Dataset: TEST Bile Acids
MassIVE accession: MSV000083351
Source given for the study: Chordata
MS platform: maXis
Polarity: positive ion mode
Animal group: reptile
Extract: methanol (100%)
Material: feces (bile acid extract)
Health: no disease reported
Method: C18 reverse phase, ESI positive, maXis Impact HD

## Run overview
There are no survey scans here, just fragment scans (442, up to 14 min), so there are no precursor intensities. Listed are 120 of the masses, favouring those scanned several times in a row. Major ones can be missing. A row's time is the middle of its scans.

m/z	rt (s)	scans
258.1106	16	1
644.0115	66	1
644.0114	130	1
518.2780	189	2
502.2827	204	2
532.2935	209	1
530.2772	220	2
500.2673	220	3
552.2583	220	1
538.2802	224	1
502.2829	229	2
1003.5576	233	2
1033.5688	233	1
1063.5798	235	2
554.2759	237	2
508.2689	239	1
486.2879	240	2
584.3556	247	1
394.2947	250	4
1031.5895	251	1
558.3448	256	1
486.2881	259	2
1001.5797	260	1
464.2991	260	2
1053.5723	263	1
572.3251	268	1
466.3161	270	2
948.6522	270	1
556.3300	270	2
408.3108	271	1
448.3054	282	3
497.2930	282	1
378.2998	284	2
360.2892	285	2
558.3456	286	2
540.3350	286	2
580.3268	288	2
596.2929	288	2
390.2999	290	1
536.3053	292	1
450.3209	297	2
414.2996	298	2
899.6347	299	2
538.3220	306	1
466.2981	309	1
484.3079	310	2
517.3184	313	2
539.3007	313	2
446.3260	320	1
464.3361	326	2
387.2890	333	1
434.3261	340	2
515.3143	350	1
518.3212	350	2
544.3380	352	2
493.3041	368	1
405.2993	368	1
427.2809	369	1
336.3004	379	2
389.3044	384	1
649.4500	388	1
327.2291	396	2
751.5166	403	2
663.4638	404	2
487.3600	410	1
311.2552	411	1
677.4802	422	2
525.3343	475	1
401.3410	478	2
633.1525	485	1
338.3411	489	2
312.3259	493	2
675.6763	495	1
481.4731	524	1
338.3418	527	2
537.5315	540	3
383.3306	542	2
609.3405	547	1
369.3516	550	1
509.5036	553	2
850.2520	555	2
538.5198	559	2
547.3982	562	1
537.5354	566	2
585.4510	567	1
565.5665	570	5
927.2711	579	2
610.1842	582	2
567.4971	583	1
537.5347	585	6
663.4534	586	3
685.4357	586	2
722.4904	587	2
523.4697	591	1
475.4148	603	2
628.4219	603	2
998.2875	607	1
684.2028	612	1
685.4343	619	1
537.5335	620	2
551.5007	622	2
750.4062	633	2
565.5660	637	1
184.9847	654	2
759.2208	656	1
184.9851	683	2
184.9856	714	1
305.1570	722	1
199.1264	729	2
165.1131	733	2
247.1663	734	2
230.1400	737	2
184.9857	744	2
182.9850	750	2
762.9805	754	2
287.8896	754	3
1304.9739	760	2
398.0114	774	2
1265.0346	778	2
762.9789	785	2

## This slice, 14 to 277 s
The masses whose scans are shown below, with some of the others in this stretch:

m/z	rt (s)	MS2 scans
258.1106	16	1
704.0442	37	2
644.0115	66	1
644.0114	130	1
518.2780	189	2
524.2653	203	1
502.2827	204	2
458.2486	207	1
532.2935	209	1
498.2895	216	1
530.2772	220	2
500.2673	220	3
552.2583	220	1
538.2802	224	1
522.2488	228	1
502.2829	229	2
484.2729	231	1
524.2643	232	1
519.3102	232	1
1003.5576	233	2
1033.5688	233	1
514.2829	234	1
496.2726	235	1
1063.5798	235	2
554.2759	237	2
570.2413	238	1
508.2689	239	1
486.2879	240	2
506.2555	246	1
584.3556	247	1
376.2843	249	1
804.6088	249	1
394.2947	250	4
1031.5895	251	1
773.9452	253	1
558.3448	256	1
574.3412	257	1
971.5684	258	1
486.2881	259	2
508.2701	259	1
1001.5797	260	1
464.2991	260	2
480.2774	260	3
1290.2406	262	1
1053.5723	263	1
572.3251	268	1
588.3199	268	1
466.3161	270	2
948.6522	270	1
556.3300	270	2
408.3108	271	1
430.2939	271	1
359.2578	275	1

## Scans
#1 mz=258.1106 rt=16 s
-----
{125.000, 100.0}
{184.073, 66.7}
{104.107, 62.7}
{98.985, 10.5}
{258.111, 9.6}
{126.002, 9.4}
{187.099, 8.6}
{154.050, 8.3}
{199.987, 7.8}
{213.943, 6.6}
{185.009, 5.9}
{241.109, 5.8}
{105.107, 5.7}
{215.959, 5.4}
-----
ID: Ion formula C8H21NO6P+; adduct and structure open. (p = 1.00). Likely class: Glycerophospholipids.
Peaks:
  m/z 258.111 C8H21NO6P+ (precursor)
  m/z 184.073 C5H15NO4P+ (C3H6O2 lost)
  m/z 154.050 C7H8NO3+
  m/z 125.000 C2H6O4P+ (C6H15NO2 lost)
  m/z 104.107 C5H14NO+ (C3H7O5P lost)
  m/z 98.985 H4O4P+ (C8H17NO2 lost)

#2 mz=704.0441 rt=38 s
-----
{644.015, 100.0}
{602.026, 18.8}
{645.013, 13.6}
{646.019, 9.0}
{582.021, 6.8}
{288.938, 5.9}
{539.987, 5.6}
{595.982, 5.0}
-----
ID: Level 4: C19H21ClF3N3O20 | [M+H]+.
Peaks:
  m/z 645.013 C16H18ClF2N3O20+•
  m/z 644.015 C17H19ClF2N2O20+•
  m/z 595.982 C15H13ClF2N3O18+ (C4H9FO2 lost)

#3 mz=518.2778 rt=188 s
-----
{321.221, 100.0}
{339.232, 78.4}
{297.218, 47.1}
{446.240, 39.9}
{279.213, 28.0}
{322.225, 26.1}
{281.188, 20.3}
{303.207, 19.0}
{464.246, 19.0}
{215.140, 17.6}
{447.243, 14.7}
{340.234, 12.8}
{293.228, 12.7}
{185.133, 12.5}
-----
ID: C25H44NO8S+; most likely C25H43NO8S as [M+H]+. No structure assigned. (p = 0.74). Likely class: Steroids and steroid derivatives.
Peaks:
  m/z 464.246 C25H38NO5S+ (3 H2O lost)
  m/z 339.232 C23H31O2+
  m/z 321.221 C23H29O+
  m/z 279.213 C18H31S+
  m/z 185.133 C14H17+
Structure candidates for C25H43NO8S [M+H]+, most likely first:
  CC(CC(=O)NCCS(=O)(=O)O)C1CCC2C3C(O)C(O)C4CC(O)CCC4(C)C3CC(O)C12C (in silico) (8%)
  CC(CCC(=O)NCCS(=O)(=O)O)C1CCC2C1C(O)CC1C2C(O)C(O)C2CC(O)CCC21C (5%)
  CC(CC(=O)NCCS(=O)(=O)O)C1C(O)CC2C3C(O)C(O)C4CC(O)CCC4(C)C3CCC21C (in silico) (3%)
  not listed (84%)

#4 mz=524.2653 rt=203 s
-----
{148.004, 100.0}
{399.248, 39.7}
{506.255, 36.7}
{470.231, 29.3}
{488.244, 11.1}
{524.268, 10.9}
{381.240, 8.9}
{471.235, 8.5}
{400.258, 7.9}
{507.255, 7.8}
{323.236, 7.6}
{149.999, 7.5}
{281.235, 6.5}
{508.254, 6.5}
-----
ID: C25H43NNaO7S+; most likely C25H43NO7S as [M+Na]+. No structure assigned. (p = 0.91). Likely class: Steroids and steroid derivatives.
Peaks:
  m/z 524.268 C25H43NNaO7S+ (precursor)
  m/z 506.255 C25H41NNaO6S+ (H2O lost)
  m/z 323.236 C23H31O+
  m/z 149.999 C5H5NNaOS+
Structure candidates for C25H43NO7S [M+Na]+, most likely first:
  CC(CC(=O)NCCS(=O)(=O)O)C1CCC2C3C(O)C(O)C4CC(O)CCC4(C)C3CCC12C (in silico) (10%)
  CC12CCC(O)CC1CC(O)C1C2CC(O)C2(C)C(CCCC(=O)NCCS(=O)(=O)O)CCC12 (3%)
  not listed (87%)

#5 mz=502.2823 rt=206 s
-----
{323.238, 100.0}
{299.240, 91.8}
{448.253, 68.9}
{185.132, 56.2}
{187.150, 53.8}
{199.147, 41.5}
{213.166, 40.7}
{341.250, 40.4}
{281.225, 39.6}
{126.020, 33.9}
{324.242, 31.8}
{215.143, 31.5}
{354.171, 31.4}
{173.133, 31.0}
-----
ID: Appears at about the same time as scan 4, and together they fit one molecule, C25H43NO7S, as [M+Na]+ there and [M+H]+ here. That would make the ion C25H44NO7S+.
Peaks:
  m/z 448.253 C25H38NO4S+ (3 H2O lost)
  m/z 341.250 C20H37O2S+ (C5H7NO5 lost)
  m/z 323.238 C23H31O+
  m/z 299.240 C18H35OS+
  m/z 215.143 C15H19O+
  m/z 185.132 C14H17+
  m/z 173.133 C13H17+
Structure candidates for C25H43NO7S [M+H]+, most likely first:
  CC(CC(=O)NCCS(=O)(=O)O)C1CCC2C3C(O)C(O)C4CC(O)CCC4(C)C3CCC12C (in silico) (21%)
  CC12CCC(O)CC1CC(O)C1C2CC(O)C2(C)C(CCCC(=O)NCCS(=O)(=O)O)CCC12 (5%)
  CC(CC(=O)NCCS(=O)(=O)O)C1CCC2C3C(O)CC4CC(O)CCC4(C)C3CC(O)C12C (3%)
  not listed (71%)

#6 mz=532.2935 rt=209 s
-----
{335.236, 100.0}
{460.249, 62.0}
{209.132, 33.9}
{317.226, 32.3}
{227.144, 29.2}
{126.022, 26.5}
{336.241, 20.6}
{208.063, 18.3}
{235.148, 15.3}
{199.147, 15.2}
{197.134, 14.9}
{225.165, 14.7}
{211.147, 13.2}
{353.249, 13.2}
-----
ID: C26H46NO8S+; most likely C26H45NO8S as [M+H]+. No structure assigned. (p = 0.97).
Peaks:
  m/z 460.249 C23H40O7S+•
  m/z 353.249 C24H33O2+
  m/z 335.236 C24H31O+
  m/z 317.226 C24H29+
  m/z 235.148 C18H19+
  m/z 227.144 C16H19O+
  m/z 209.132 C16H17+
  m/z 208.063 C7H14NO4S+
  m/z 126.022 C2H8NO3S+
Structure candidates for C26H45NO8S [M+H]+, most likely first:
  CC(CCC(=O)NCCS(=O)(=O)O)C1CCC2(O)C3C(O)CC4CC(O)CC(O)C4(C)C3CCC12C (4%)
  CC(CCC(=O)NCCS(=O)(=O)O)C1CCC2C3C(O)C(O)C4CC(O)CCC4(C)C3CC(O)C12C (in silico) (3%)
  CC(CCC(=O)NCCS(=O)(=O)O)C1CCC2C3C(O)CC4CC(O)CC(O)C4(C)C3CC(O)C12C (in silico) (3%)
  not listed (90%)

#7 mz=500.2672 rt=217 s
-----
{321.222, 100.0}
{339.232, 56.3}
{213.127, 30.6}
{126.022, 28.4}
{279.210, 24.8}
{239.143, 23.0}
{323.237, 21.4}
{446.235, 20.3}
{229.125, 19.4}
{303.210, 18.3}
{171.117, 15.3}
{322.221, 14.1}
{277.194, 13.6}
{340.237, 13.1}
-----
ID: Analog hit: a known compound | CC(CCC(=O)NCCS(=O)(=O)O)C1CCC2C3C(O)CC4CC(=O)CCC4(C)C3CC(O)C12C | [M+H]+ | delta -14.0157 | -CH2. Ion C25H42NO7S+, neutral C25H41NO7S. The formula is firmer than the structure.
Peaks:
  m/z 446.235 C25H36NO4S+ (3 H2O lost)
  m/z 339.232 C23H31O2+
  m/z 321.222 C23H29O+
  m/z 303.210 C23H27+
  m/z 239.143 C17H19O+
  m/z 213.127 C15H17O+
  m/z 171.117 C13H15+
  m/z 126.022 C2H8NO3S+

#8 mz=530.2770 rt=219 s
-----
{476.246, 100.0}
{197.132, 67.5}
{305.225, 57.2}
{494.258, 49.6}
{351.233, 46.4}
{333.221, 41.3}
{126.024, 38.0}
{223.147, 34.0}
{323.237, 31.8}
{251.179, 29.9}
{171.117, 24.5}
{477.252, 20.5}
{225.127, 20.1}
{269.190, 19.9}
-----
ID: C26H44NO8S+; most likely C26H43NO8S as [M+H]+. No structure assigned. (p = 0.91). Likely class: Steroids and steroid derivatives.
Peaks:
  m/z 494.258 C26H40NO6S+ (2 H2O lost)
  m/z 476.246 C26H38NO5S+ (3 H2O lost)
  m/z 351.233 C24H31O2+
  m/z 333.221 C24H29O+
  m/z 323.237 C23H31O+
  m/z 305.225 C23H29+
  m/z 269.190 C19H25O+
  m/z 251.179 C19H23+
  m/z 225.127 C16H17O+
  m/z 223.147 C17H19+
  m/z 197.132 C15H17+
  m/z 171.117 C13H15+
Structure candidates for C26H43NO8S [M+H]+, most likely first:
  CC(C=CC(=O)NCCS(=O)(=O)O)C1CCC2C3C(O)C(O)C4CC(O)CCC4(C)C3CC(O)C12C (27%)
  CC(C=CC(=O)NCCS(=O)(=O)O)C1CCC2C3C(O)C(O)C4CC(O)C(O)CC4(C)C3CCC12C (in silico) (3%)
  not listed (70%)

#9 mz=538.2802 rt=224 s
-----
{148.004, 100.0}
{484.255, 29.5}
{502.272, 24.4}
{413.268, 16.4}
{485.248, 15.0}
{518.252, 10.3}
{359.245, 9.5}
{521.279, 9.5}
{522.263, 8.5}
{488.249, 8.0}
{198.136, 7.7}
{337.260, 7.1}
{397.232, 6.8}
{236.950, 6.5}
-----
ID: Ion formula C26H45NNaO7S+; adduct and structure open. (p = 0.99). Likely class: Steroids and steroid derivatives.
Peaks:
  m/z 413.268 C21H42NaO4S+ (C5H3NO3 lost)
  m/z 337.260 C17H37O6+
  m/z 148.004 C2H7NNaO3S+

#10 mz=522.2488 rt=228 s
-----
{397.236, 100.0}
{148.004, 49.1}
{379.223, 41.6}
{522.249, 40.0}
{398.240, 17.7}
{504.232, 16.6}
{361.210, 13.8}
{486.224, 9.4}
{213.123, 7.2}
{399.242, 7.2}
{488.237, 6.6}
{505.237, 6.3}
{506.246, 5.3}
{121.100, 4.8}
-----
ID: Ion formula C25H41NNaO7S+; adduct and structure open. (p = 0.99).
Peaks:
  m/z 522.249 C25H41NNaO7S+ (precursor)
  m/z 397.236 C23H34NaO4+ (C2H7NO3S lost)
  m/z 148.004 C2H7NNaO3S+
  m/z 121.100 C9H13+

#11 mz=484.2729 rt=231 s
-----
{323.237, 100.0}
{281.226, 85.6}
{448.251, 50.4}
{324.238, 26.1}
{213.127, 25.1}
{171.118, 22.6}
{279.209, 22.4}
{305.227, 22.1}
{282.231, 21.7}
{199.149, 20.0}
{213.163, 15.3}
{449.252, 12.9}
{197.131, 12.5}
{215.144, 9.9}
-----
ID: Ion formula C25H42NO6S+; adduct and structure open. (p = 1.00). Likely class: Steroids and steroid derivatives.
Peaks:
  m/z 448.251 C25H38NO4S+ (2 H2O lost)
  m/z 323.237 C23H31O+
  m/z 305.227 C23H29+
  m/z 281.226 C21H29+
  m/z 213.127 C15H17O+
  m/z 197.131 C15H17+
  m/z 171.118 C13H15+

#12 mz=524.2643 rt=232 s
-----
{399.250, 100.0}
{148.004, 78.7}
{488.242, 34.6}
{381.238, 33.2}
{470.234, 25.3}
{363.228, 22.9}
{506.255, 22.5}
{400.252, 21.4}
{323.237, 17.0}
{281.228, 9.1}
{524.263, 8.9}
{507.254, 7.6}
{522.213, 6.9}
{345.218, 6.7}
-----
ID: Level 3: C25H43NO7S | [M+Na]+ | CC(CC(=O)NCCS(=O)(=O)O)C1CCC2C3C(O)CC4CC(O)CCC4(C)C3CC(O)C12C or isomer.
Peaks:
  m/z 524.263 C25H43NNaO7S+ (precursor)
  m/z 506.255 C25H41NNaO6S+ (H2O lost)
  m/z 399.250 C23H36NaO4+ (C2H7NO3S lost)
  m/z 281.228 C16H34NaS+

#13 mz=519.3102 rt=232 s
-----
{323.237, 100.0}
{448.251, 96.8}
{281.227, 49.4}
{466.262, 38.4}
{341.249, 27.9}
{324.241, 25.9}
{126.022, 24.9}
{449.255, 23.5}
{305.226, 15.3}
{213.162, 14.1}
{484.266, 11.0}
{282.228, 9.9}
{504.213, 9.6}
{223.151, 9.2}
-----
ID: Elutes with scan 12, and the two masses fit one molecule, C25H43NO7S, as [M+Na]+ there and [M+NH4]+ here. [M+NH4]+ of C25H43NO7S; probably CC(CC(=O)NCCS(=O)(=O)O)C1CCC2C3C(O)CC4CC(O)CCC4(C)C3CC(O)C12C or a near isomer. (p = 0.83).
Peaks:
  m/z 466.262 C25H40NO5S+ (2 H2O + NH3 lost)
  m/z 448.251 C25H38NO4S+
  m/z 341.249 C20H37O2S+ (C5H10N2O5 lost)
  m/z 281.227 C21H29+
  m/z 223.151 C14H23S+
  m/z 126.022 C2H8NO3S+
Structure candidates for C25H43NO7S [M+NH4]+, most likely first:
  CC(CC(=O)NCCS(=O)(=O)O)C1CCC2C3C(O)CC4CC(O)CCC4(C)C3CC(O)C12C (13%)
  not listed (87%)

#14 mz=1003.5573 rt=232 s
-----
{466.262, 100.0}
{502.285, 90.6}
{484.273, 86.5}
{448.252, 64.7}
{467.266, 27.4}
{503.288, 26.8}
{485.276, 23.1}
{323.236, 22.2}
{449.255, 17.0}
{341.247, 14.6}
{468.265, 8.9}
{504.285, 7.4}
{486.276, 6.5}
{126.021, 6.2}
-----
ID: Comes out with scan 13, and together they fit one molecule, C25H43NO7S, as [M+NH4]+ there and [2M+H]+ here. So this ion is probably C50H87N2O14S2+.
Peaks:
  m/z 504.285 C21H46NO10S+
  m/z 466.262 C25H40NO5S+
  m/z 448.252 C25H38NO4S+
  m/z 341.247 C23H33O2+
  m/z 126.021 C2H8NO3S+

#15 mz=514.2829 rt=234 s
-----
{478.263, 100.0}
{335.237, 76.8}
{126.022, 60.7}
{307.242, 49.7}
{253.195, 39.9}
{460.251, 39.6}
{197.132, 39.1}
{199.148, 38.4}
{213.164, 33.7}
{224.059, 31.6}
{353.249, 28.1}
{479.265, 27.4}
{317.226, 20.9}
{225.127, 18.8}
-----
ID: Ion formula C26H44NO7S+; adduct and structure open. (p = 1.00). Likely class: Steroids and steroid derivatives.
Peaks:
  m/z 478.263 C26H40NO5S+ (2 H2O lost)
  m/z 460.251 C26H38NO4S+ (3 H2O lost)
  m/z 353.249 C24H33O2+
  m/z 335.237 C24H31O+
  m/z 317.226 C24H29+
  m/z 307.242 C23H31+
  m/z 253.195 C19H25+
  m/z 225.127 C16H17O+
  m/z 224.059 C7H14NO5S+
  m/z 213.164 C16H21+
  m/z 199.148 C15H19+
  m/z 197.132 C15H17+
  m/z 126.022 C2H8NO3S+

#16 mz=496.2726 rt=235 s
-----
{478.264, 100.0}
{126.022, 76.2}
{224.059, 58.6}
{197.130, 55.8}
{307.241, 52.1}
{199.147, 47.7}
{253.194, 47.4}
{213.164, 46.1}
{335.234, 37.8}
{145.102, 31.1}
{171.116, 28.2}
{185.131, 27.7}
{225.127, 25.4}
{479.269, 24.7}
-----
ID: Ion formula C26H42NO6S+; adduct and structure open. (p = 1.00). Likely class: Steroids and steroid derivatives.
Peaks:
  m/z 478.264 C26H40NO5S+ (H2O lost)
  m/z 307.241 C23H31+
  m/z 253.194 C19H25+
  m/z 225.127 C16H17O+
  m/z 224.059 C7H14NO5S+
  m/z 213.164 C16H21+
  m/z 171.116 C13H15+
  m/z 145.102 C11H13+
  m/z 126.022 C2H8NO3S+

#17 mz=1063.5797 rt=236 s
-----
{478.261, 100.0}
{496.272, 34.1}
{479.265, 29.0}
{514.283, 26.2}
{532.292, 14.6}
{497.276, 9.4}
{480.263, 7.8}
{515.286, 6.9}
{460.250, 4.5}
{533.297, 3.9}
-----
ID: C52H91N2O16S2+; most likely C26H45NO8S as [2M+H]+. No structure assigned. (p = 0.88). Likely class: Steroids and steroid derivatives. This ion alone may not settle the call.
Peaks:
  m/z 480.263 C22H42NO8S+
  m/z 460.250 C26H38NO4S+

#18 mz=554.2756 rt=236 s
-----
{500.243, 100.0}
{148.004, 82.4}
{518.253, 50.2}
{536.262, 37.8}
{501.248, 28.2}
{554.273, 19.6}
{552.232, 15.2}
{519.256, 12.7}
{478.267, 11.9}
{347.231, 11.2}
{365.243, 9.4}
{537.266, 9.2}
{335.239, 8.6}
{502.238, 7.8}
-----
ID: Comes out with scan 17, and the two masses fit one molecule, C26H45NO8S, as [2M+H]+ there and [M+Na]+ here. [M+Na]+ of C26H45NO8S; a weak lead is CC(CC(O)C(=O)NCCS(=O)(=O)O)C1CCC2C3C(O)CC4CC(O)CCC4(C)C3CC(O)C12C or something close to it. (p = 0.51). Likely class: Steroids and steroid derivatives.
Structure candidates for C26H45NO8S [M+Na]+, most likely first:
  CC(CC(O)C(=O)NCCS(=O)(=O)O)C1CCC2C3C(O)CC4CC(O)CCC4(C)C3CC(O)C12C (39%)
  CC(CC(O)C(=O)NCCS(=O)(=O)O)C1CC(O)C2C3C(O)CC4CC(O)CCC4(C)C3CCC12C (5%)
  not listed (56%)

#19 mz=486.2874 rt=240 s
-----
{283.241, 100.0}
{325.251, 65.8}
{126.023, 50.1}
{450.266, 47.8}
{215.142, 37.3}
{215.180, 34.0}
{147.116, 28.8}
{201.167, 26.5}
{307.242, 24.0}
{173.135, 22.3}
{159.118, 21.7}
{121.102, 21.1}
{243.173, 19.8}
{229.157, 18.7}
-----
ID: C25H44NO6S+; most likely C25H43NO6S as [M+H]+. No structure assigned. (p = 0.95). Likely class: Steroids and steroid derivatives.
Peaks:
  m/z 450.266 C25H40NO4S+ (2 H2O lost)
  m/z 307.242 C23H31+
  m/z 283.241 C21H31+
  m/z 215.180 C16H23+
  m/z 215.142 C15H19O+
  m/z 201.167 C12H25S+
  m/z 173.135 C10H21S+
  m/z 147.116 C11H15+
  m/z 126.023 C2H8NO3S+
Structure candidates for C25H43NO6S [M+H]+, most likely first:
  CC(CC(=O)NCCS(=O)(=O)O)C1CCC2C1C(C)CC1C2C(O)CC2CC(O)CCC21C (21%)
  CC(CC(=O)NCCS(=O)(=O)O)C1CCC2C3C(O)CC4CC(O)CCC4(C)C3CCC12C (19%)
  CC12CCC(O)CC1CCC1C2CC(O)C2(C)C(CCCC(=O)NCCS(=O)(=O)O)CCC12 (6%)
  not listed (54%)

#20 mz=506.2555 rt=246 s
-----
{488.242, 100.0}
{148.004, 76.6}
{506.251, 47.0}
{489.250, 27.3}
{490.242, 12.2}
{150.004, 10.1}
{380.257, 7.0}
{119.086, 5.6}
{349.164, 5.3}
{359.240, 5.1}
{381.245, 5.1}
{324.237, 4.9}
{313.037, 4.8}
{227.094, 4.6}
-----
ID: Ion formula probably C25H41NNaO6S+. (p = 0.81).
Peaks:
  m/z 506.251 C25H41NNaO6S+ (precursor)
  m/z 489.250 C25H40NNaO5S+•
  m/z 488.242 C25H39NNaO5S+ (H2O lost)
  m/z 381.245 C22H37O3S+ (C3H4NNaO3 lost)
  m/z 380.257 C23H35NNaO2+ (C2H6O4S lost)
  m/z 349.164 C19H25O6+
  m/z 150.004 C3H4NO6+
  m/z 119.086 C9H11+

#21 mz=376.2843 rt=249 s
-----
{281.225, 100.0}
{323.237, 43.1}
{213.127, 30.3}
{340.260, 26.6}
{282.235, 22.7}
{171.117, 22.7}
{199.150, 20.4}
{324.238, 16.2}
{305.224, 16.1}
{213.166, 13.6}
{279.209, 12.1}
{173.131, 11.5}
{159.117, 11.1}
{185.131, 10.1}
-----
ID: Ion formula C23H38NO3+; adduct and structure open.

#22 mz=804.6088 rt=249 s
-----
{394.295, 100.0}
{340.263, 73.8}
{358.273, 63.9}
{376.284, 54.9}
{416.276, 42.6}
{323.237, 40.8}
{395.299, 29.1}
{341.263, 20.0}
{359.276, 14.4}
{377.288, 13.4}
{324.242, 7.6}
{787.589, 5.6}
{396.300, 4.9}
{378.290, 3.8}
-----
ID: C46H82N3O8+; most likely C23H39NO4 as [2M+NH4]+. No structure assigned. This ion alone may not settle the call. (p = 0.83).
Peaks:
  m/z 416.276 C20H38N3O6+
  m/z 394.295 C23H40NO4+
  m/z 376.284 C23H38NO3+
  m/z 358.273 C23H36NO2+
  m/z 340.263 C23H34NO+
  m/z 323.237 C23H31O+

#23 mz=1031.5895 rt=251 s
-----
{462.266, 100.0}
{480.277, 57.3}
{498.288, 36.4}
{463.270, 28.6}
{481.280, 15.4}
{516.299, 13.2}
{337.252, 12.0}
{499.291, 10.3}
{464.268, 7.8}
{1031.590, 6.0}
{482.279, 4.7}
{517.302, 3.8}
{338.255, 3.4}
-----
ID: Ion formula C52H91N2O14S2+; adduct and structure open. (p = 1.00). Likely class: Steroids and steroid derivatives.
Peaks:
  m/z 1031.590 C52H91N2O14S2+ (precursor)
  m/z 516.299 C26H46NO7S+
  m/z 482.279 C22H44NO8S+
  m/z 480.277 C26H42NO5S+
  m/z 464.268 C22H42NO7S+
  m/z 462.266 C26H40NO4S+

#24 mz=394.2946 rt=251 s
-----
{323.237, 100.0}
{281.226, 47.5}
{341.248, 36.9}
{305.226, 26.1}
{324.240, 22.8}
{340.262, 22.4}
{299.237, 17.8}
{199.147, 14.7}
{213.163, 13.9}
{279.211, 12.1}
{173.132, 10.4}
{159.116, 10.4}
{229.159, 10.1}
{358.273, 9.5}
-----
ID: Comes out with scan 22, and together they fit one molecule, C23H39NO4, as [2M+NH4]+ there and [M+H]+ here. So this ion is probably C23H40NO4+.
Peaks:
  m/z 358.273 C23H36NO2+ (2 H2O lost)
  m/z 341.248 C23H33O2+ (2 H2O + NH3 lost)
  m/z 340.262 C23H34NO+ (3 H2O lost)
  m/z 323.237 C23H31O+
  m/z 305.226 C23H29+
  m/z 299.237 C21H31O+
  m/z 281.226 C21H29+
  m/z 279.211 C21H27+
  m/z 199.147 C15H19+
  m/z 173.132 C13H17+
  m/z 159.116 C12H15+

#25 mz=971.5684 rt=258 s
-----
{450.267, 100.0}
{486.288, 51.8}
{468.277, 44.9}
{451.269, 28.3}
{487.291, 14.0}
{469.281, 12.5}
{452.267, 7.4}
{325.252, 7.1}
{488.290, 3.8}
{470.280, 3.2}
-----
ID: Ion formula C50H87N2O12S2+; adduct and structure open. (p = 0.91).
Peaks:
  m/z 452.267 C21H42NO7S+
  m/z 450.267 C25H40NO4S+
  m/z 325.252 C23H33O+

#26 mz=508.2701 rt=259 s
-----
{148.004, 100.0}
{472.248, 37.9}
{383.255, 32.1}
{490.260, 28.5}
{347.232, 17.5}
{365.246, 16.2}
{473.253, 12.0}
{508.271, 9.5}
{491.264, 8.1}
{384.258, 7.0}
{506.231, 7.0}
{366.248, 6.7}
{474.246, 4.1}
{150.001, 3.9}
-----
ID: Level 3: related to the [M+Na]+ ion of Taurodeoxycholic acid, CC(CCC(=O)NCCS(=O)(=O)O)C1CCC2C3CCC4CC(O)CCC4(C)C3CC(O)C12C, with -CH2 (-14.0157 Da). So [M+Na]+ of C25H43NO6S. Most simply one CH2 fewer (demethylated form or lower homolog), position undetermined. The formula is firmer than the structure.
Peaks:
  m/z 508.271 C25H43NNaO6S+ (precursor)
  m/z 490.260 C25H41NNaO5S+ (H2O lost)
  m/z 383.255 C23H36NaO3+ (C2H7NO3S lost)

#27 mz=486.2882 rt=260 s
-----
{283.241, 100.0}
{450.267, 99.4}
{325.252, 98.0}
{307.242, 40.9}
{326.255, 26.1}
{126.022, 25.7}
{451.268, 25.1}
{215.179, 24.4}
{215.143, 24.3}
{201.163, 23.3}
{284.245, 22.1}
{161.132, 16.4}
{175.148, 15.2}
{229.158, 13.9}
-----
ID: Comes out with scan 26, and the two masses fit one molecule, C25H43NO6S, as [M+Na]+ there and [M+H]+ here. [M+H]+ of C25H43NO6S; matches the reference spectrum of C(CS(=O)(=O)O)NC(=O)CC(C)C1CCC2C3C(O)CC4CC(O)CCC4(C)C3CCC12C.
Peaks:
  m/z 450.267 C25H40NO4S+ (2 H2O lost)
  m/z 325.252 C23H33O+
  m/z 307.242 C23H31+
  m/z 283.241 C21H31+
  m/z 229.158 C16H21O+
  m/z 215.179 C16H23+
  m/z 215.143 C15H19O+
  m/z 201.163 C15H21+
  m/z 175.148 C13H19+
  m/z 161.132 C12H17+
  m/z 126.022 C2H8NO3S+

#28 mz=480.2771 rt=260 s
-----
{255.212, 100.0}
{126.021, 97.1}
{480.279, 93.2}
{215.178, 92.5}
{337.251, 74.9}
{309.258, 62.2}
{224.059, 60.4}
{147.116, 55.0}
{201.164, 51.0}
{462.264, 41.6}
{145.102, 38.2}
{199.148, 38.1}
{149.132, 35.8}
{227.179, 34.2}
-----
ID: Ion formula C26H42NO5S+; adduct and structure open. (p = 0.99).
Peaks:
  m/z 480.279 C26H42NO5S+ (precursor)
  m/z 337.251 C24H33O+
  m/z 309.258 C23H33+ (C3H9NO5S lost)
  m/z 255.212 C19H27+
  m/z 227.179 C17H23+
  m/z 224.059 C7H14NO5S+
  m/z 201.164 C15H21+
  m/z 199.148 C15H19+
  m/z 149.132 C11H17+
  m/z 147.116 C11H15+
  m/z 145.102 C11H13+
  m/z 126.021 C2H8NO3S+

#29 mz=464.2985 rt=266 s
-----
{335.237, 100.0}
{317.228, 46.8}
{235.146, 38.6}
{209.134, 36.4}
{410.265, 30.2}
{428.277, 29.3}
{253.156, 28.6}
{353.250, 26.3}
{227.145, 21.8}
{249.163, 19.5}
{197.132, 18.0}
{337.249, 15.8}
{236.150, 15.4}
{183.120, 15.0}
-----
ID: Precursor loses 2 H2O to 428.277.

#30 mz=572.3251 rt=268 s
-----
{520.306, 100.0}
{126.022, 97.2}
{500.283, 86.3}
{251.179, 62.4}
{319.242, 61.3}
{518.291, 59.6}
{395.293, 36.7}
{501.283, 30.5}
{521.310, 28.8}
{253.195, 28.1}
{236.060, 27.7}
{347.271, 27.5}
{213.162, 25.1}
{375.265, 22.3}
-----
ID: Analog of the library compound (CC(CCC(O)C(C)C(=O)NCCS(=O)(=O)O)C1CCC2C3C(O)CC4CC(O)CCC4(C)C3CC(O)C12C); mass difference -2.0157, -H2. That gives C29H49NO8S ([M+H]+). Suggests two fewer hydrogens (one more ring or double bond). Treat the relationship as a lead only.
Peaks:
  m/z 518.291 C26H46O8S+•
  m/z 500.283 C29H42NO4S+
  m/z 395.293 C27H39O2+
  m/z 253.195 C19H25+
  m/z 251.179 C19H23+
  m/z 236.060 C8H14NO5S+
  m/z 126.022 C2H8NO3S+

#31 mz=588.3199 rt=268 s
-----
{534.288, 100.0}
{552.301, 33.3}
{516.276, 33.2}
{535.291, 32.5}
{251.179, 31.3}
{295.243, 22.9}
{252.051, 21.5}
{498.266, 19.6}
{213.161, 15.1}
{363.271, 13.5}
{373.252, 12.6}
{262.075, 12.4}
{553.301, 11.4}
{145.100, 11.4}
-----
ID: Ion formula probably C29H50NO9S+. (p = 0.89). Likely class: Steroids and steroid derivatives.
Peaks:
  m/z 552.301 C29H46NO7S+ (2 H2O lost)
  m/z 534.288 C29H44NO6S+ (3 H2O lost)
  m/z 516.276 C29H42NO5S+
  m/z 498.266 C29H40NO4S+
  m/z 373.252 C27H33O+
  m/z 363.271 C23H39OS+
  m/z 262.075 C10H16NO5S+
  m/z 252.051 C11H10NO6+
  m/z 251.179 C19H23+

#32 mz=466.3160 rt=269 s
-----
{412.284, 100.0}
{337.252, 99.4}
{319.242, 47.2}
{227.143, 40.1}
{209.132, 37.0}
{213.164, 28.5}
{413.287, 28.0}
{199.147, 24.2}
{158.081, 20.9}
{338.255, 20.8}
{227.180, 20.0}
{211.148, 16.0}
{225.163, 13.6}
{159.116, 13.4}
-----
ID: Level 2: glycocholic acid | C26H43NO6 | [M+H]+ | CC(CCC(=O)NCC(=O)O)C1CCC2C3C(O)CC4CC(O)CCC4(C)C3CC(O)C12C The isomer glycohyocholic acid (CC(CCC(=O)NCC(=O)O)C1CCC2C3C(O)C(O)C4CC(O)CCC4(C)C3CCC12C) fits about as well. Class: Lipids and lipid-like molecules / Steroids and steroid derivatives.
Peaks:
  m/z 412.284 C26H38NO3+ (3 H2O lost)
  m/z 337.252 C24H33O+
  m/z 319.242 C24H31+
  m/z 227.180 C17H23+
  m/z 227.143 C16H19O+
  m/z 225.163 C17H21+
  m/z 213.164 C16H21+
  m/z 211.148 C16H19+
  m/z 209.132 C16H17+
  m/z 199.147 C15H19+
  m/z 159.116 C12H15+
  m/z 158.081 C7H12NO3+

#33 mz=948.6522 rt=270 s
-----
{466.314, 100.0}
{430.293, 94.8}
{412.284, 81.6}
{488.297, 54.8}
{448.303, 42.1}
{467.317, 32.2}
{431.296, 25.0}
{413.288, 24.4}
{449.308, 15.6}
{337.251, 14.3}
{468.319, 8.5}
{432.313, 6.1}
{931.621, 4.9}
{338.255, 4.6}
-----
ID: Elutes with scan 32, and the two masses fit one molecule, C26H43NO6, as [M+H]+ there and [2M+NH4]+ here. So this ion is probably C52H90N3O12+.
Peaks:
  m/z 488.297 C23H42N3O8+
  m/z 412.284 C26H38NO3+
  m/z 337.251 C22H31N3+•

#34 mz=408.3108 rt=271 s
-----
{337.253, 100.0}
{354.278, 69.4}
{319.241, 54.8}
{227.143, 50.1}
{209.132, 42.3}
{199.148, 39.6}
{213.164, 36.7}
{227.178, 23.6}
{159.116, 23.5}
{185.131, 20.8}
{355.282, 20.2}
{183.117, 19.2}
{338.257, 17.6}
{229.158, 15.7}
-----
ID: C24H42NO4+; most likely C24H41NO4 as [M+H]+. No structure assigned. (p = 0.90). Likely class: Steroids and steroid derivatives.
Peaks:
  m/z 354.278 C24H36NO+ (3 H2O lost)
  m/z 337.253 C24H33O+
  m/z 319.241 C24H31+
  m/z 213.164 C16H21+
  m/z 209.132 C16H17+
  m/z 199.148 C15H19+
  m/z 183.117 C14H15+
  m/z 159.116 C12H15+
Structure candidates for C24H41NO4 [M+H]+, most likely first:
  CC(CCC(N)=O)C1CCC2C3C(O)CC4CC(O)CCC4(C)C3CC(O)C12C (45%)
  CC(CCC(=O)O)C1CCC2C3C(O)CC4CC(N)CCC4(C)C3CC(O)C12C (5%)
  not listed (50%)

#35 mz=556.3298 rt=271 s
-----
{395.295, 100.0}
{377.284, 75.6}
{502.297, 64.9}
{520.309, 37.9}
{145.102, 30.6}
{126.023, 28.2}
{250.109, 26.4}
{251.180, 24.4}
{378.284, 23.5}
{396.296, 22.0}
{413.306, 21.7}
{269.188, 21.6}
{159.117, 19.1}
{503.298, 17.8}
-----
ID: Ion formula C29H50NO7S+; adduct and structure open. (p = 0.99). Likely class: Steroids and steroid derivatives.
Peaks:
  m/z 520.309 C29H46NO5S+ (2 H2O lost)
  m/z 502.297 C29H44NO4S+ (3 H2O lost)
  m/z 413.306 C27H41O3+
  m/z 395.295 C27H39O2+
  m/z 377.284 C27H37O+
  m/z 251.180 C19H23+
  m/z 159.117 C12H15+
  m/z 145.102 C11H13+
Structure candidates for C29H49NO7S [M+H]+, most likely first:
  CC(CCCC(C)C1CCC2C3C(O)CC4CC(=O)CCC4(C)C3CC(O)C12C)C(=O)NCCS(=O)(=O)O (in silico) (10%)
  not listed (90%)

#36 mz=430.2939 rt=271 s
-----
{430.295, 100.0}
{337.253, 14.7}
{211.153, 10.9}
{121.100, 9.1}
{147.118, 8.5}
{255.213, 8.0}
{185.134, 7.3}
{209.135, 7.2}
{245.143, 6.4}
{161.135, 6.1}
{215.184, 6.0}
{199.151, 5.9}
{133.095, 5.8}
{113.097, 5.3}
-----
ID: Comes out with scan 34, and together they fit one molecule, C24H41NO4, as [M+H]+ there and [M+Na]+ here. From this scan alone: Ion formula probably C26H40NO4+. This scan alone may not settle the call.

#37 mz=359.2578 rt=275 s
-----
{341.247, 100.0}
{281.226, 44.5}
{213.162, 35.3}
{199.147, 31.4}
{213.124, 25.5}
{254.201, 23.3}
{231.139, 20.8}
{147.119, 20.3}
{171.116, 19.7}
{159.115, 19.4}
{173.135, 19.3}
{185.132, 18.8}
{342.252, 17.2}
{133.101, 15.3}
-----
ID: Ion formula probably C23H35O3+. Possibly formed in the source. (p = 0.77).
Peaks:
  m/z 341.247 C23H33O2+ (H2O lost)
  m/z 281.226 C21H29+ (C2H6O3 lost)
  m/z 231.139 C15H19O2+ (C8H16O lost)
  m/z 185.132 C14H17+ (C9H18O3 lost)
  m/z 133.101 C10H13+

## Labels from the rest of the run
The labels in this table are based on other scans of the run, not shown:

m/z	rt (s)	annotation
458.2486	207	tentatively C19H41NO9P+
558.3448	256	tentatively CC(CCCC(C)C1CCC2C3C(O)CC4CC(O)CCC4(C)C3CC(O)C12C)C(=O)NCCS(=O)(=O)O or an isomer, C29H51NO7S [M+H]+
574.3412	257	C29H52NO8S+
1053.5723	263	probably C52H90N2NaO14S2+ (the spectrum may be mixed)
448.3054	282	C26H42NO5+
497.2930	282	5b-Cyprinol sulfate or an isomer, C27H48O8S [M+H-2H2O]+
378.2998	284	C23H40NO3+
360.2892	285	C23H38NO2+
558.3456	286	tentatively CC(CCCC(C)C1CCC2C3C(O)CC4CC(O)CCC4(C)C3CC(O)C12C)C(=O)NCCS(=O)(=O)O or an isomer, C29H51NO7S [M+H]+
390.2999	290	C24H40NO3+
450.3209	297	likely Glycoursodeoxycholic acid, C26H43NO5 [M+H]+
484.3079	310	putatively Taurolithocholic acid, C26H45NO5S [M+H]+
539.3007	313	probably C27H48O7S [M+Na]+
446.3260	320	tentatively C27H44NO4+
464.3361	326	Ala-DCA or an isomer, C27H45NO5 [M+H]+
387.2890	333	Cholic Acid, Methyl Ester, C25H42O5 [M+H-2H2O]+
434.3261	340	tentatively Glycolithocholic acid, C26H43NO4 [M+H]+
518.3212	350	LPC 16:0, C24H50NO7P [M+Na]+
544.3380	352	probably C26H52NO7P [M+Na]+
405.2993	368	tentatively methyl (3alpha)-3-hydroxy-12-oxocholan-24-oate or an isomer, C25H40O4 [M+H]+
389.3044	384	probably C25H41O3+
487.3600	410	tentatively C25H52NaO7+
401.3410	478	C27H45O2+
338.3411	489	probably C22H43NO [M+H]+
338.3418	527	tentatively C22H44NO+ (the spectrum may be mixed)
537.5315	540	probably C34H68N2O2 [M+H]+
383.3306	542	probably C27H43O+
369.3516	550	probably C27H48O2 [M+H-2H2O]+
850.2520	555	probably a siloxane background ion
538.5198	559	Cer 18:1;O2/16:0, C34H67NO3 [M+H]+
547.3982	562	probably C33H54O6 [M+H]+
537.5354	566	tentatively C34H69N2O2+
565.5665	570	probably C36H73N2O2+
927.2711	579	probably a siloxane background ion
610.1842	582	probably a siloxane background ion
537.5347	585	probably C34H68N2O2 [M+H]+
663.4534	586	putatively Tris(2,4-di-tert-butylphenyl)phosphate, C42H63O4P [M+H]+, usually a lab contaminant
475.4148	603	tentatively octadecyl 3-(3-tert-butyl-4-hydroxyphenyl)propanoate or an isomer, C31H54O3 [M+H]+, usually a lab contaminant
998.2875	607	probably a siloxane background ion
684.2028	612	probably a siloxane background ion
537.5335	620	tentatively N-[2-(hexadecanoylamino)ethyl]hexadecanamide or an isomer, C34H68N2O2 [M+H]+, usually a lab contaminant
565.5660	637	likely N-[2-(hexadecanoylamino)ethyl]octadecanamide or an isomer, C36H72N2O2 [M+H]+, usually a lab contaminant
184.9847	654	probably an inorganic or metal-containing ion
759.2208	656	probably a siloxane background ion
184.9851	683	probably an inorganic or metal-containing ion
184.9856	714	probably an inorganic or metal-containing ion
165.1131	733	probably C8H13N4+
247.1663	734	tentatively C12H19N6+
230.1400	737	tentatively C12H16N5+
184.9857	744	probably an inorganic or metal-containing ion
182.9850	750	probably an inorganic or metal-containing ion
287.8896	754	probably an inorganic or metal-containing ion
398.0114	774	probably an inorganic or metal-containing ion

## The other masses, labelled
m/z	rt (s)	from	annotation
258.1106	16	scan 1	C8H21NO6P+
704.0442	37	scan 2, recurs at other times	probably C19H21ClF3N3O20 [M+H]+ (perhaps background, or a peak's tail)
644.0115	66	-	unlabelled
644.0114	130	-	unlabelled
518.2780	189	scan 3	probably C25H43NO8S [M+H]+
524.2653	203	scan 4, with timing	probably [M+Na]+ of the molecule that gives 502.2827 (C25H43NO7S)
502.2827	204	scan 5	probably C25H43NO7S [M+H]+
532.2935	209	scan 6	probably C26H45NO8S [M+H]+
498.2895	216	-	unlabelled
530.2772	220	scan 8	probably C26H43NO8S [M+H]+
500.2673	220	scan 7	probably C25H41NO7S [M+H]+
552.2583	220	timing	probably [M+Na]+ of the molecule that gives 530.2772 (C26H43NO8S)
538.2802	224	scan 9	C26H45NNaO7S+
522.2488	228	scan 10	C25H41NNaO7S+
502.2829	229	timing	probably [M+H]+ of the molecule that gives 519.3102 (C25H43NO7S)
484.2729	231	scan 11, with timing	probably [M+H-H2O]+ of the molecule that gives 519.3102 (C25H43NO7S)
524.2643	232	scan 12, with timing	probably [M+Na]+ of the molecule that gives 519.3102 (C25H43NO7S)
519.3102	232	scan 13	likely CC(CC(=O)NCCS(=O)(=O)O)C1CCC2C3C(O)CC4CC(O)CCC4(C)C3CC(O)C12C or an isomer, C25H43NO7S [M+NH4]+
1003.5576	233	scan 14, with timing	probably [2M+H]+ of the molecule that gives 519.3102 (C25H43NO7S)
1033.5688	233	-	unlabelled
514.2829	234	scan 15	C26H44NO7S+
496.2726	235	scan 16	C26H42NO6S+
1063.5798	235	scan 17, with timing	probably [2M+H]+ of the molecule that gives 554.2759 (C26H45NO8S)
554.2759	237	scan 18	tentatively CC(CC(O)C(=O)NCCS(=O)(=O)O)C1CCC2C3C(O)CC4CC(O)CCC4(C)C3CC(O)C12C or an isomer, C26H45NO8S [M+Na]+
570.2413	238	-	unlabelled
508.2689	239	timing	probably [M+Na]+ of the molecule that gives 486.2879 (C25H43NO6S)
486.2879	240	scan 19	probably C25H43NO6S [M+H]+
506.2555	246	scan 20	tentatively C25H41NNaO6S+
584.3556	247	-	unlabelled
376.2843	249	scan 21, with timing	probably [M+H-H2O]+ of the molecule that gives 804.6088 (C23H39NO4)
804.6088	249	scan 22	probably C23H39NO4 [2M+NH4]+
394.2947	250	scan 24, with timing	probably [M+H]+ of the molecule that gives 804.6088 (C23H39NO4)
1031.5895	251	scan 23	C52H91N2O14S2+
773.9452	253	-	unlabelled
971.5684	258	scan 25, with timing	probably [2M+H]+ of the molecule that gives 486.2881 (C25H43NO6S)
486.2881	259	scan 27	putatively CC(CC(=O)NCCS(=O)(=O)O)C1CCC2C3C(O)CC4CC(O)CCC4(C)C3CCC12C, C25H43NO6S [M+H]+
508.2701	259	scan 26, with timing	probably [M+Na]+ of the molecule that gives 486.2881 (C25H43NO6S)
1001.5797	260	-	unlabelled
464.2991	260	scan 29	unlabelled
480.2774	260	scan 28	C26H42NO5S+
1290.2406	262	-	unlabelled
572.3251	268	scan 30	probably C29H49NO8S [M+H]+
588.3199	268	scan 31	tentatively C29H50NO9S+
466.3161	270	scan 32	putatively glycocholic acid or an isomer, C26H43NO6 [M+H]+
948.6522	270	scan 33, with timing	probably [2M+NH4]+ of the molecule that gives 466.3161 (putatively glycocholic acid or an isomer)
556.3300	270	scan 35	C29H50NO7S+
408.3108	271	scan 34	probably C24H41NO4 [M+H]+
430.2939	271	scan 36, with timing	tentatively C26H40NO4+, though it may just be [M+Na]+ of the molecule that gives 408.3108 (C24H41NO4)
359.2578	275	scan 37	tentatively C23H35O3+
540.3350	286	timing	probably [M+H-H2O]+ of the molecule that gives 558.3456 (C29H51NO7S)
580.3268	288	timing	probably [M+Na]+ of the molecule that gives 558.3456 (C29H51NO7S)
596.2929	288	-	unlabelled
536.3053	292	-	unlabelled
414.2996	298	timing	probably [M+H-2H2O]+ of the molecule that gives 450.3209 (likely Glycoursodeoxycholic acid)
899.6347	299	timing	probably [2M+H]+ of the molecule that gives 450.3209 (likely Glycoursodeoxycholic acid)
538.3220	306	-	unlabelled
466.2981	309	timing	probably [M+H-H2O]+ of the molecule that gives 484.3079 (putatively Taurolithocholic acid)
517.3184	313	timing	probably [M+H]+ of the molecule that gives 539.3007 (C27H48O7S)
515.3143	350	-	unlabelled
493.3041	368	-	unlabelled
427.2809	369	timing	probably [M+Na]+ of the molecule that gives 405.2993 (C25H40O4)
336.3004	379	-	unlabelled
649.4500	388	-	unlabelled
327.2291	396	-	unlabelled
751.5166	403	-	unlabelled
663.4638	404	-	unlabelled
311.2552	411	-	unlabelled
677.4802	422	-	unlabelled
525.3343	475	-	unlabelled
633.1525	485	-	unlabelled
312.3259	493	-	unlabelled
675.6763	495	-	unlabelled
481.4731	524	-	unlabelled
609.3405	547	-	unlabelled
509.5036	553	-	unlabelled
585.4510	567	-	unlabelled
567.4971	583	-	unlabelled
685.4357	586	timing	probably [M+Na]+ of the molecule that gives 663.4534 (putatively Tris(2,4-di-tert-butylphenyl)phosphate), usually a lab contaminant
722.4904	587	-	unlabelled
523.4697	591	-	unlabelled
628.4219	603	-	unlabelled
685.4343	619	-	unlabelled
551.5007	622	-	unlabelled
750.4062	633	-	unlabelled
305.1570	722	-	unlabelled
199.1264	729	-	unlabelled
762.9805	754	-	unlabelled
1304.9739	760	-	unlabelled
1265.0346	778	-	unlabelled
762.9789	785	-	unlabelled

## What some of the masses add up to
- At 204 s, 2 masses probably come from one molecule, C25H43NO7S: 502.2827 [M+H]+ and 524.2653 [M+Na]+.
- At 220 s, 2 masses probably come from one molecule, C26H43NO8S: 530.2772 [M+H]+ and 552.2583 [M+Na]+.
- At 232 s, 5 masses probably come from one molecule, likely CC(CC(=O)NCCS(=O)(=O)O)C1CCC2C3C(O)CC4CC(O)CCC4(C)C3CC(O)C12C or an isomer (C25H43NO7S): 519.3102 [M+NH4]+, 502.2829 [M+H]+, 524.2643 [M+Na]+, 484.2729 [M+H-H2O]+ and 1003.5576 [2M+H]+.
- At 237 s, 2 masses probably come from one molecule, tentatively CC(CC(O)C(=O)NCCS(=O)(=O)O)C1CCC2C3C(O)CC4CC(O)CCC4(C)C3CC(O)C12C or an isomer (C26H45NO8S): 554.2759 [M+Na]+ and 1063.5798 [2M+H]+.
- At 240 s, 2 masses probably come from one molecule, C25H43NO6S: 486.2879 [M+H]+ and 508.2689 [M+Na]+.
- At 249 s, 3 masses probably come from one molecule, C23H39NO4: 804.6088 [2M+NH4]+, 394.2947 [M+H]+ and 376.2843 [M+H-H2O]+.
- At 259 s, 3 masses probably come from one molecule, putatively CC(CC(=O)NCCS(=O)(=O)O)C1CCC2C3C(O)CC4CC(O)CCC4(C)C3CCC12C (C25H43NO6S): 486.2881 [M+H]+, 508.2701 [M+Na]+ and 971.5684 [2M+H]+.
- At 270 s, 2 masses probably come from one molecule, putatively glycocholic acid or an isomer (C26H43NO6): 466.3161 [M+H]+ and 948.6522 [2M+NH4]+.
- At 286 s, 3 masses probably come from one molecule, tentatively CC(CCCC(C)C1CCC2C3C(O)CC4CC(O)CCC4(C)C3CC(O)C12C)C(=O)NCCS(=O)(=O)O or an isomer (C29H51NO7S): 558.3456 [M+H]+, 580.3268 [M+Na]+ and 540.3350 [M+H-H2O]+.
- At 297 s, 3 masses probably come from one molecule, likely Glycoursodeoxycholic acid (C26H43NO5): 450.3209 [M+H]+, 414.2996 [M+H-2H2O]+ and 899.6347 [2M+H]+.
- At 310 s, 2 masses probably come from one molecule, putatively Taurolithocholic acid (C26H45NO5S): 484.3079 [M+H]+ and 466.2981 [M+H-H2O]+.
- At 313 s, 2 masses probably come from one molecule, C27H48O7S: 539.3007 [M+Na]+ and 517.3184 [M+H]+.
- At 368 s, 2 masses probably come from one molecule, tentatively methyl (3alpha)-3-hydroxy-12-oxocholan-24-oate or an isomer (C25H40O4): 405.2993 [M+H]+ and 427.2809 [M+Na]+.
- At 586 s, 2 masses probably come from one molecule, putatively Tris(2,4-di-tert-butylphenyl)phosphate (C42H63O4P), usually a lab contaminant: 663.4534 [M+H]+ and 685.4357 [M+Na]+.